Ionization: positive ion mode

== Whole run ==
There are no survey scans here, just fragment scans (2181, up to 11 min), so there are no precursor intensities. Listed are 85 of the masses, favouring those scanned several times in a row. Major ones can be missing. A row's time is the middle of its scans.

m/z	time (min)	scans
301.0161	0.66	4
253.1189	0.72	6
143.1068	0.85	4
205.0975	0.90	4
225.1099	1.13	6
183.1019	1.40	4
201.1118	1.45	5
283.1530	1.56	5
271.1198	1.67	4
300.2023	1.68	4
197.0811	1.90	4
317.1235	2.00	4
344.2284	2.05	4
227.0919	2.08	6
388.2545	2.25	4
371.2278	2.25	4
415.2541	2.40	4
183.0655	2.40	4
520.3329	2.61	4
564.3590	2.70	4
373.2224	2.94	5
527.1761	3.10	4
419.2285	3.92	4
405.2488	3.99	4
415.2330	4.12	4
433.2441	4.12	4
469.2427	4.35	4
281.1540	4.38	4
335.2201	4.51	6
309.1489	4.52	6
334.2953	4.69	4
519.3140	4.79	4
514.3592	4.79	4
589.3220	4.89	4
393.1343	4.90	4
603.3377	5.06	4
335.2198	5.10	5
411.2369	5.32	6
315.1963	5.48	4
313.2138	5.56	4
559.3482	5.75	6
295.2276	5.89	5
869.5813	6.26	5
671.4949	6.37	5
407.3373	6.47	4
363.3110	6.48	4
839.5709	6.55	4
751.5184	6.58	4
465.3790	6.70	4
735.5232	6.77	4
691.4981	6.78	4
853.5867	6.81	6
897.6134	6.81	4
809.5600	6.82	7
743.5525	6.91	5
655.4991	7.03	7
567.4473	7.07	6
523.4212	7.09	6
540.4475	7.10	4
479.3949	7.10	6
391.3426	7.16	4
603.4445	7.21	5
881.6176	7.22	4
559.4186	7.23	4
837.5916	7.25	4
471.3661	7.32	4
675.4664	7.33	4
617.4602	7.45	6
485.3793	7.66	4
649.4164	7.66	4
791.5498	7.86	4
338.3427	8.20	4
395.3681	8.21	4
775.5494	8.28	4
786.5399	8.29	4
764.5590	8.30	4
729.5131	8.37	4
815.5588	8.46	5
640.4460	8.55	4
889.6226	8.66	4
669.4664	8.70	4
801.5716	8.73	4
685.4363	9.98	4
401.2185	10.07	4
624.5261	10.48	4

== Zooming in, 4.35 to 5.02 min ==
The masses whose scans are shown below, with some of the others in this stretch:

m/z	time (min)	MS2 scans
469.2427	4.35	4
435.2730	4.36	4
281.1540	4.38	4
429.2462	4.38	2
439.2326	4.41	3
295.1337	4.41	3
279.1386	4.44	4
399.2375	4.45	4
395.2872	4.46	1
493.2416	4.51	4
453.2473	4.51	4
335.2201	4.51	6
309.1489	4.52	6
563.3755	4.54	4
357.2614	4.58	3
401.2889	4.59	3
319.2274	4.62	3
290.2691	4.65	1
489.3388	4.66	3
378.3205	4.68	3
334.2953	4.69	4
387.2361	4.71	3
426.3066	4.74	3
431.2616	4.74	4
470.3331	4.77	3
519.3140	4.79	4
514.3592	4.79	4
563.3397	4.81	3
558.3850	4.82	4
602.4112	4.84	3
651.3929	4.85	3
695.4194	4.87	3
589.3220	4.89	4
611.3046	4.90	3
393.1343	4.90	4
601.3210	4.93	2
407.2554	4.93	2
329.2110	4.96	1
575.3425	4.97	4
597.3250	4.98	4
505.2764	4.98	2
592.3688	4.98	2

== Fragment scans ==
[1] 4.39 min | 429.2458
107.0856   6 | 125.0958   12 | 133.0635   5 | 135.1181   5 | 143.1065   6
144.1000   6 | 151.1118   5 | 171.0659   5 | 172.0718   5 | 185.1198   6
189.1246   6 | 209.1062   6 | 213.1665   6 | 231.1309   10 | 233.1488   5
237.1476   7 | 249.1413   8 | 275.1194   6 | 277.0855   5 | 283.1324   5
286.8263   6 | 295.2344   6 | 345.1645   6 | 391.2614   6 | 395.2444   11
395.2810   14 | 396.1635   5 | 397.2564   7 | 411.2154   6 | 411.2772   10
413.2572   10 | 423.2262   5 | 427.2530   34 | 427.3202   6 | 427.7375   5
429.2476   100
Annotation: Fragments with one fitting formula: 151.1118 C10H15O+, 143.1065 C8H15O2+, 125.0958 C8H13O+, 107.0856 C8H11+.

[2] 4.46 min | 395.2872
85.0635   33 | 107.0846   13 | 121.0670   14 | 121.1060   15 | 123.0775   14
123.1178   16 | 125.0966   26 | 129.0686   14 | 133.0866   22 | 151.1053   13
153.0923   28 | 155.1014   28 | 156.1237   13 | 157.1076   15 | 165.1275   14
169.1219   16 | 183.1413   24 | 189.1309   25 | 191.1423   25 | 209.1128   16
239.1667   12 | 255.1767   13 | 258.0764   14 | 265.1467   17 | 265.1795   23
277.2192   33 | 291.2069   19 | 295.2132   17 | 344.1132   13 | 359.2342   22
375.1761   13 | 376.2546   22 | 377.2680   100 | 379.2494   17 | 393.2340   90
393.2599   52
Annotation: Fragments with one fitting formula: 165.1275 C11H17O+, 157.1076 C6H13N4O+, 156.1237 C6H14N5+, 125.0966 C8H13O+.

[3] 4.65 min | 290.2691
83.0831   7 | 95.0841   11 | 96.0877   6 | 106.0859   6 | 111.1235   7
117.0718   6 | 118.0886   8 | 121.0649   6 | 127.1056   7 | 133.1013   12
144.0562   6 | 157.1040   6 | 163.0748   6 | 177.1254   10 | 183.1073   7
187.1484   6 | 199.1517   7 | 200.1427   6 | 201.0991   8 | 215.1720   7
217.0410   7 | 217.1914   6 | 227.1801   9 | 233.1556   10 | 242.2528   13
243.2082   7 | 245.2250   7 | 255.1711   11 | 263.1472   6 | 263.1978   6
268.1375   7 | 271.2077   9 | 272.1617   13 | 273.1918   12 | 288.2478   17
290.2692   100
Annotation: Best ion formula, uncertain: C16H36NO3+. This ion alone may not settle the call.

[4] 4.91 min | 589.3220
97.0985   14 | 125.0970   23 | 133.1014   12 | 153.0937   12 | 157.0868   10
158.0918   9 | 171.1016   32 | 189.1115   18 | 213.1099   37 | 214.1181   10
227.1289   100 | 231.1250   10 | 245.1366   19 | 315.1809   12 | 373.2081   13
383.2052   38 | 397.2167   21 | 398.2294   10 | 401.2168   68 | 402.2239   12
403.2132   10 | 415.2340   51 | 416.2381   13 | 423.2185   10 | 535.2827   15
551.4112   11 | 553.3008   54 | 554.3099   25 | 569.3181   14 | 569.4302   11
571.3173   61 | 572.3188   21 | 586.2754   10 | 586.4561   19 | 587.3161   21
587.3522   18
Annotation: Neutral losses: 2 H2O to 553.3008. The ion is C29H49O12+. A better scan would help confirm this.

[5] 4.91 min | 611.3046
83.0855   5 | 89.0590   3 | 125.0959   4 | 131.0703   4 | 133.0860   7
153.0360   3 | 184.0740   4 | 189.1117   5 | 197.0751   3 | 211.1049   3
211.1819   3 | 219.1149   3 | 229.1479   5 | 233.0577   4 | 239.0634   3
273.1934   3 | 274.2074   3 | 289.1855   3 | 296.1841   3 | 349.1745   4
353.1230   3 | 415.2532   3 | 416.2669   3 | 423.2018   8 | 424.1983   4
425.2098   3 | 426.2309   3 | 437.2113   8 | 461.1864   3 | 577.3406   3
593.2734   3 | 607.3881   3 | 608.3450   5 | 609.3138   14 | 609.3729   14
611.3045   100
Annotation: Fragments with one fitting formula: 133.0860 C6H13O3+, 131.0703 C6H11O3+, 125.0959 C8H13O+, 89.0590 C4H9O2+, 83.0855 C6H11+.

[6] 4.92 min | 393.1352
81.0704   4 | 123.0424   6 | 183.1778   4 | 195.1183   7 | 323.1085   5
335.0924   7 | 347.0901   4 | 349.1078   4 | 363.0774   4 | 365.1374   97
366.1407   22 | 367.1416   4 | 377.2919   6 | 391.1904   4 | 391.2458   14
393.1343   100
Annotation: Likely [IIN-based: Match], C=C(C)C1Cc2c(ccc3c2OC2COc4cc(OC)c(OC)cc4C2(O)C3=O)O1 or a close isomer (C23H22O7, [M+H-H2O]+). A better scan would help confirm this. Confidence 0.79.
Chance of each structure for C23H22O7 [M+H-H2O]+: 23% [IIN-based: Match], C=C(C)C1Cc2c(ccc3c2OC2COc4cc(OC)c(OC)cc4C2(O)C3=O)O1 | 8% Sarcolobine, COc1cc2c(cc1OC)C1(O)C(=O)c3ccc4c(c3OC1CO2)C1C(O4)C1(C)C | 7% Tephrosin, COc1cc2c(cc1OC)C1(O)C(=O)c3ccc4c(c3OC1CO2)C=CC(C)(C)O4 | 4% COc1cc2c(cc1OC)C1(O)C(=O)c3ccc4oc(C(C)C)cc4c3OC1CO2 | 4% COc1cc2c(cc1OC)C1(O)C(=O)c3ccc4c(c3OC1CO2)C(C)(C)C=CO4 | 54% something else

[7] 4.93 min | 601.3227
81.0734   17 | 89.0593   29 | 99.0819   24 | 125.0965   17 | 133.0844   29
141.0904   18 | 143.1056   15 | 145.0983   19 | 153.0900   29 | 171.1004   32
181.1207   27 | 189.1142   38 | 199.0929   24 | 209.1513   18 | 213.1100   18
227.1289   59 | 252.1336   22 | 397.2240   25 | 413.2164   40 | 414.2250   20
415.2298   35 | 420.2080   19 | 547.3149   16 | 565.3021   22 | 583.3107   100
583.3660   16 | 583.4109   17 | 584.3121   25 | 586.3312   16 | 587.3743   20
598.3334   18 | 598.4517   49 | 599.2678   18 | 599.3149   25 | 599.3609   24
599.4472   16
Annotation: Neutral losses: H2O to 583.3107, 2 H2O to 565.3021. The ion is C30H49O12+. A better scan would help confirm this.

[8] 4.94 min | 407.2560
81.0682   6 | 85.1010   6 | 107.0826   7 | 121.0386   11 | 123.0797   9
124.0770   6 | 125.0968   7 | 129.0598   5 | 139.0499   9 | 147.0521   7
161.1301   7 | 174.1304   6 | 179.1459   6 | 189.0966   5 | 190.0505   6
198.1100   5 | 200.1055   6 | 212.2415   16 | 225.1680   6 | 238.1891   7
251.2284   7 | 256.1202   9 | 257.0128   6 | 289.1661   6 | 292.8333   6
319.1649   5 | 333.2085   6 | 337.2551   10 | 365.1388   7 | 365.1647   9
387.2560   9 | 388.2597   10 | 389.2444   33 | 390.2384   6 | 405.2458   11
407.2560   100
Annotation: Neutral losses: H2O to 389.2444. Fragments with one fitting formula: 139.0499 C6H7N2O2+, 85.1010 C6H13+.

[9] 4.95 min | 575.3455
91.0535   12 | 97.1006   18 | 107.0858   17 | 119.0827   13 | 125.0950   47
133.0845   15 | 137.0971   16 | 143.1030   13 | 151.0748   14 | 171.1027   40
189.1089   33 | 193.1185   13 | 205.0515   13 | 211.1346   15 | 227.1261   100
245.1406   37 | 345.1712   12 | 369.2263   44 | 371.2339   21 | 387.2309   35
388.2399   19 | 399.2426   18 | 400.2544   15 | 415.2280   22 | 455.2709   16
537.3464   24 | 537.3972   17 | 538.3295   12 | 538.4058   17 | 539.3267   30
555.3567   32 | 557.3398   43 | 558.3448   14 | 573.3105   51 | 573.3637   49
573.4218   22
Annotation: Best ion formula, uncertain: C29H51O11+. A better scan would help confirm this.

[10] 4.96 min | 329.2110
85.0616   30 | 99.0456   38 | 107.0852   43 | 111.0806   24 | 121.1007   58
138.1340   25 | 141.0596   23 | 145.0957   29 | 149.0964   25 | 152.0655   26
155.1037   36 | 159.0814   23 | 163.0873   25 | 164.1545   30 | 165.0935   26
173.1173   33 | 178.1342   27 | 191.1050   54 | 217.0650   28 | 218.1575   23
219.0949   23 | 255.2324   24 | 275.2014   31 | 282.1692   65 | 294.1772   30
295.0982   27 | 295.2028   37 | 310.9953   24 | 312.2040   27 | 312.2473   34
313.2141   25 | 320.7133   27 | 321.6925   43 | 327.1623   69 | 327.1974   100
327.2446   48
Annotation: Best ion formula, uncertain: C21H29O3+.

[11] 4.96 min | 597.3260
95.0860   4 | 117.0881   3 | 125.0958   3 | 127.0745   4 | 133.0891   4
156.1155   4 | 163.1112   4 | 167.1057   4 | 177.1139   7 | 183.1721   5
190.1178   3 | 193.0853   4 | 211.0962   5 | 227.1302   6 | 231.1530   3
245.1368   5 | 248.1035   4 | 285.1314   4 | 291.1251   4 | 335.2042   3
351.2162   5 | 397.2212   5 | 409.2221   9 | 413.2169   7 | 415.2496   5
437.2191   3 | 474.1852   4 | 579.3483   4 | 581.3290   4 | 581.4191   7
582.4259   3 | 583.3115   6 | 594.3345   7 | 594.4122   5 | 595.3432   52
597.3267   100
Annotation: The ion is C29H50NaO11+. A better scan would help confirm this.

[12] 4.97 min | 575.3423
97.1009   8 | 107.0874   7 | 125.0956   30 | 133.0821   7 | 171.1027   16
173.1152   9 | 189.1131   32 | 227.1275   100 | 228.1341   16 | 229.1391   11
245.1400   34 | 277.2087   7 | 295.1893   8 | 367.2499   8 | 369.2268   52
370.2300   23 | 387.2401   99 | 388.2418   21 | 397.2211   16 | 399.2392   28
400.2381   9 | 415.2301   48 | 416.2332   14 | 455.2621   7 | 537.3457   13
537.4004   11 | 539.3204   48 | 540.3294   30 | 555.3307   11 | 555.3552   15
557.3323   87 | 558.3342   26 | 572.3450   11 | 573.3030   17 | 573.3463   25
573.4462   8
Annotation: Neutral losses: H2O to 557.3323, 2 H2O to 539.3204. The ion is C29H51O11+. A better scan would help confirm this.

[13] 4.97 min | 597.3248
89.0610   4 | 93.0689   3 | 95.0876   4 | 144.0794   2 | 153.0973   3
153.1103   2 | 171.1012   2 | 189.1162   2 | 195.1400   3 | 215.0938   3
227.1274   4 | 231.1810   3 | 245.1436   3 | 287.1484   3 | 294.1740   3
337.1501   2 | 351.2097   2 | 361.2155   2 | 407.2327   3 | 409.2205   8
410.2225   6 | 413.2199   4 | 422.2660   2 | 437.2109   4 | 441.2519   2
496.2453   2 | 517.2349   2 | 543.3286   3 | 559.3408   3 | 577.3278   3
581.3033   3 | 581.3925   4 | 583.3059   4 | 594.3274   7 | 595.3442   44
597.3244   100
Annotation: The ion is C29H50NaO11+. A better scan would help confirm this.

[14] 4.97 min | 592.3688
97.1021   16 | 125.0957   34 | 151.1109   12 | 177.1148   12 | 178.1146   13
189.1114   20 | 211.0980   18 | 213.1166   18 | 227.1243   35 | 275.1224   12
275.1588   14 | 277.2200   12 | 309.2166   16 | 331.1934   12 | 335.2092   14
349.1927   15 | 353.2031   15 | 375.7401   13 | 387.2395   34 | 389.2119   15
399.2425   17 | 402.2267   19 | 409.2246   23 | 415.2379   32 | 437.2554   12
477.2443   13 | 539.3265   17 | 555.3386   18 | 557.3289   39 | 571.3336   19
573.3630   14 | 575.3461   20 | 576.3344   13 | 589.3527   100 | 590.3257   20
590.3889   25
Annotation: Neutral losses: H2O + NH3 to 557.3289. The ion is C29H54NO11+. A better scan would help confirm this.

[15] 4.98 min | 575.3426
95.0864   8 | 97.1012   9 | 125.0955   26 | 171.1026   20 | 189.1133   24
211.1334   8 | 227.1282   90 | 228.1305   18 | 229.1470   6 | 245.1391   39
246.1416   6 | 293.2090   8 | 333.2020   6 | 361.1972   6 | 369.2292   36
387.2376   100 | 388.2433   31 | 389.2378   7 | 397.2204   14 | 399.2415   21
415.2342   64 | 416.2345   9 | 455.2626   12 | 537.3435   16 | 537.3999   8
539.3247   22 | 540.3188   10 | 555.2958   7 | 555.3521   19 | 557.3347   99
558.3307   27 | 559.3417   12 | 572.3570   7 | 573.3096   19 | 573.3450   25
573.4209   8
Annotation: Best ion formula, uncertain: C29H51O11+. This ion alone may not settle the call.

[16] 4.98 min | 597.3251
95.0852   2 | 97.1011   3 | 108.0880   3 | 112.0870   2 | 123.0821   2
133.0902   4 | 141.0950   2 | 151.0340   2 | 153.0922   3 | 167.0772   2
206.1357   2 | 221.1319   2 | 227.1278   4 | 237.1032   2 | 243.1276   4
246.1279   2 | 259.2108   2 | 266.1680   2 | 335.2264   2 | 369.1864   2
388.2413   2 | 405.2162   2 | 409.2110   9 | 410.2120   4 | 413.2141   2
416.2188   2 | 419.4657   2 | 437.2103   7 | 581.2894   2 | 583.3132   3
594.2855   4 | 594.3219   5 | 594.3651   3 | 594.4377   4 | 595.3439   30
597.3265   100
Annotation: The ion is C29H50NaO11+. A better scan would help confirm this.

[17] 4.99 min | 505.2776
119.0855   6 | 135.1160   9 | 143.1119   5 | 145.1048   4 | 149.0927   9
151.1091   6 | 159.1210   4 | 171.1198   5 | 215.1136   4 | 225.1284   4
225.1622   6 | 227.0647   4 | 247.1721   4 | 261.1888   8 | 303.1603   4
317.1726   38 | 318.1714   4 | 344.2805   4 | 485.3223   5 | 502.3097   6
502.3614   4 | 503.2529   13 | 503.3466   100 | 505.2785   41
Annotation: Best ion formula, uncertain: C26H42NaO8+.

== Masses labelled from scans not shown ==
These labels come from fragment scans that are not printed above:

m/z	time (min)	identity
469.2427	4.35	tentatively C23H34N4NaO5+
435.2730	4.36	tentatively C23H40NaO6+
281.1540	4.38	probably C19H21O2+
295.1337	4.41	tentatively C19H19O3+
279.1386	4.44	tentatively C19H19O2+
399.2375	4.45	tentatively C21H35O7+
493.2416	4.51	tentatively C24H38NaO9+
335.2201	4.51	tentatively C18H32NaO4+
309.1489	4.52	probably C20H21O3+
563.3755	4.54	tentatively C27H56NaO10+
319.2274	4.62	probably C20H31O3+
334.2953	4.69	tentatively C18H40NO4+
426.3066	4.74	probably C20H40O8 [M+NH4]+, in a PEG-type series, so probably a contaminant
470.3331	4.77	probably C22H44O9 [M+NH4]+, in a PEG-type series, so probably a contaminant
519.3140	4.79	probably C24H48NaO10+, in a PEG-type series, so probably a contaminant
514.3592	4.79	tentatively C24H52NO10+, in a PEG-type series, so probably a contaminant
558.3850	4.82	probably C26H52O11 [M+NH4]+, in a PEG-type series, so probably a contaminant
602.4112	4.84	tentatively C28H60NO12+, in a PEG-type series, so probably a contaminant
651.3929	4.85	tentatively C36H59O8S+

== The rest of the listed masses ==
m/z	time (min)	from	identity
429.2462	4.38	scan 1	unlabelled
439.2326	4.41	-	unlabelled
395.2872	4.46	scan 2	unlabelled
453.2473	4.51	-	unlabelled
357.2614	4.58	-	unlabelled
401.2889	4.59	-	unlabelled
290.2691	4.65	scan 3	tentatively C16H36NO3+
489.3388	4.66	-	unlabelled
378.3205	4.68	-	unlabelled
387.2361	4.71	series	probably an ethoxylated polymer, one of a series 44.026 Da apart in neutral mass
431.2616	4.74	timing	probably [M+Na]+ of the molecule that gives 426.3066 (C20H40O8), in a PEG-type series, so probably a contaminant
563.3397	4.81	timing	probably [M+Na]+ of the molecule that gives 558.3850 (C26H52O11), in a PEG-type series, so probably a contaminant
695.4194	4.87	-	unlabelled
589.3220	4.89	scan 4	probably C29H49O12+
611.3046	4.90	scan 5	unlabelled
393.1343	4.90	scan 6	likely [IIN-based: Match] or an isomer, C23H22O7 [M+H-H2O]+
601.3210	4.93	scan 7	probably C30H49O12+
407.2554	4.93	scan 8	unlabelled
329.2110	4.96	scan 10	tentatively C21H29O3+
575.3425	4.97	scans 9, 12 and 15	tentatively C29H51O11+
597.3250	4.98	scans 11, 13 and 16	probably C29H50NaO11+
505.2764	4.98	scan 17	tentatively C26H42NaO8+
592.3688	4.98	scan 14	probably C29H54NO11+

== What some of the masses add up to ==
- At 4.74 min, 2 masses probably come from one molecule, C20H40O8, in a PEG-type series, so probably a contaminant: 426.3066 [M+NH4]+ and 431.2616 [M+Na]+.
- At 4.82 min, 2 masses probably come from one molecule, C26H52O11, in a PEG-type series, so probably a contaminant: 558.3850 [M+NH4]+ and 563.3397 [M+Na]+.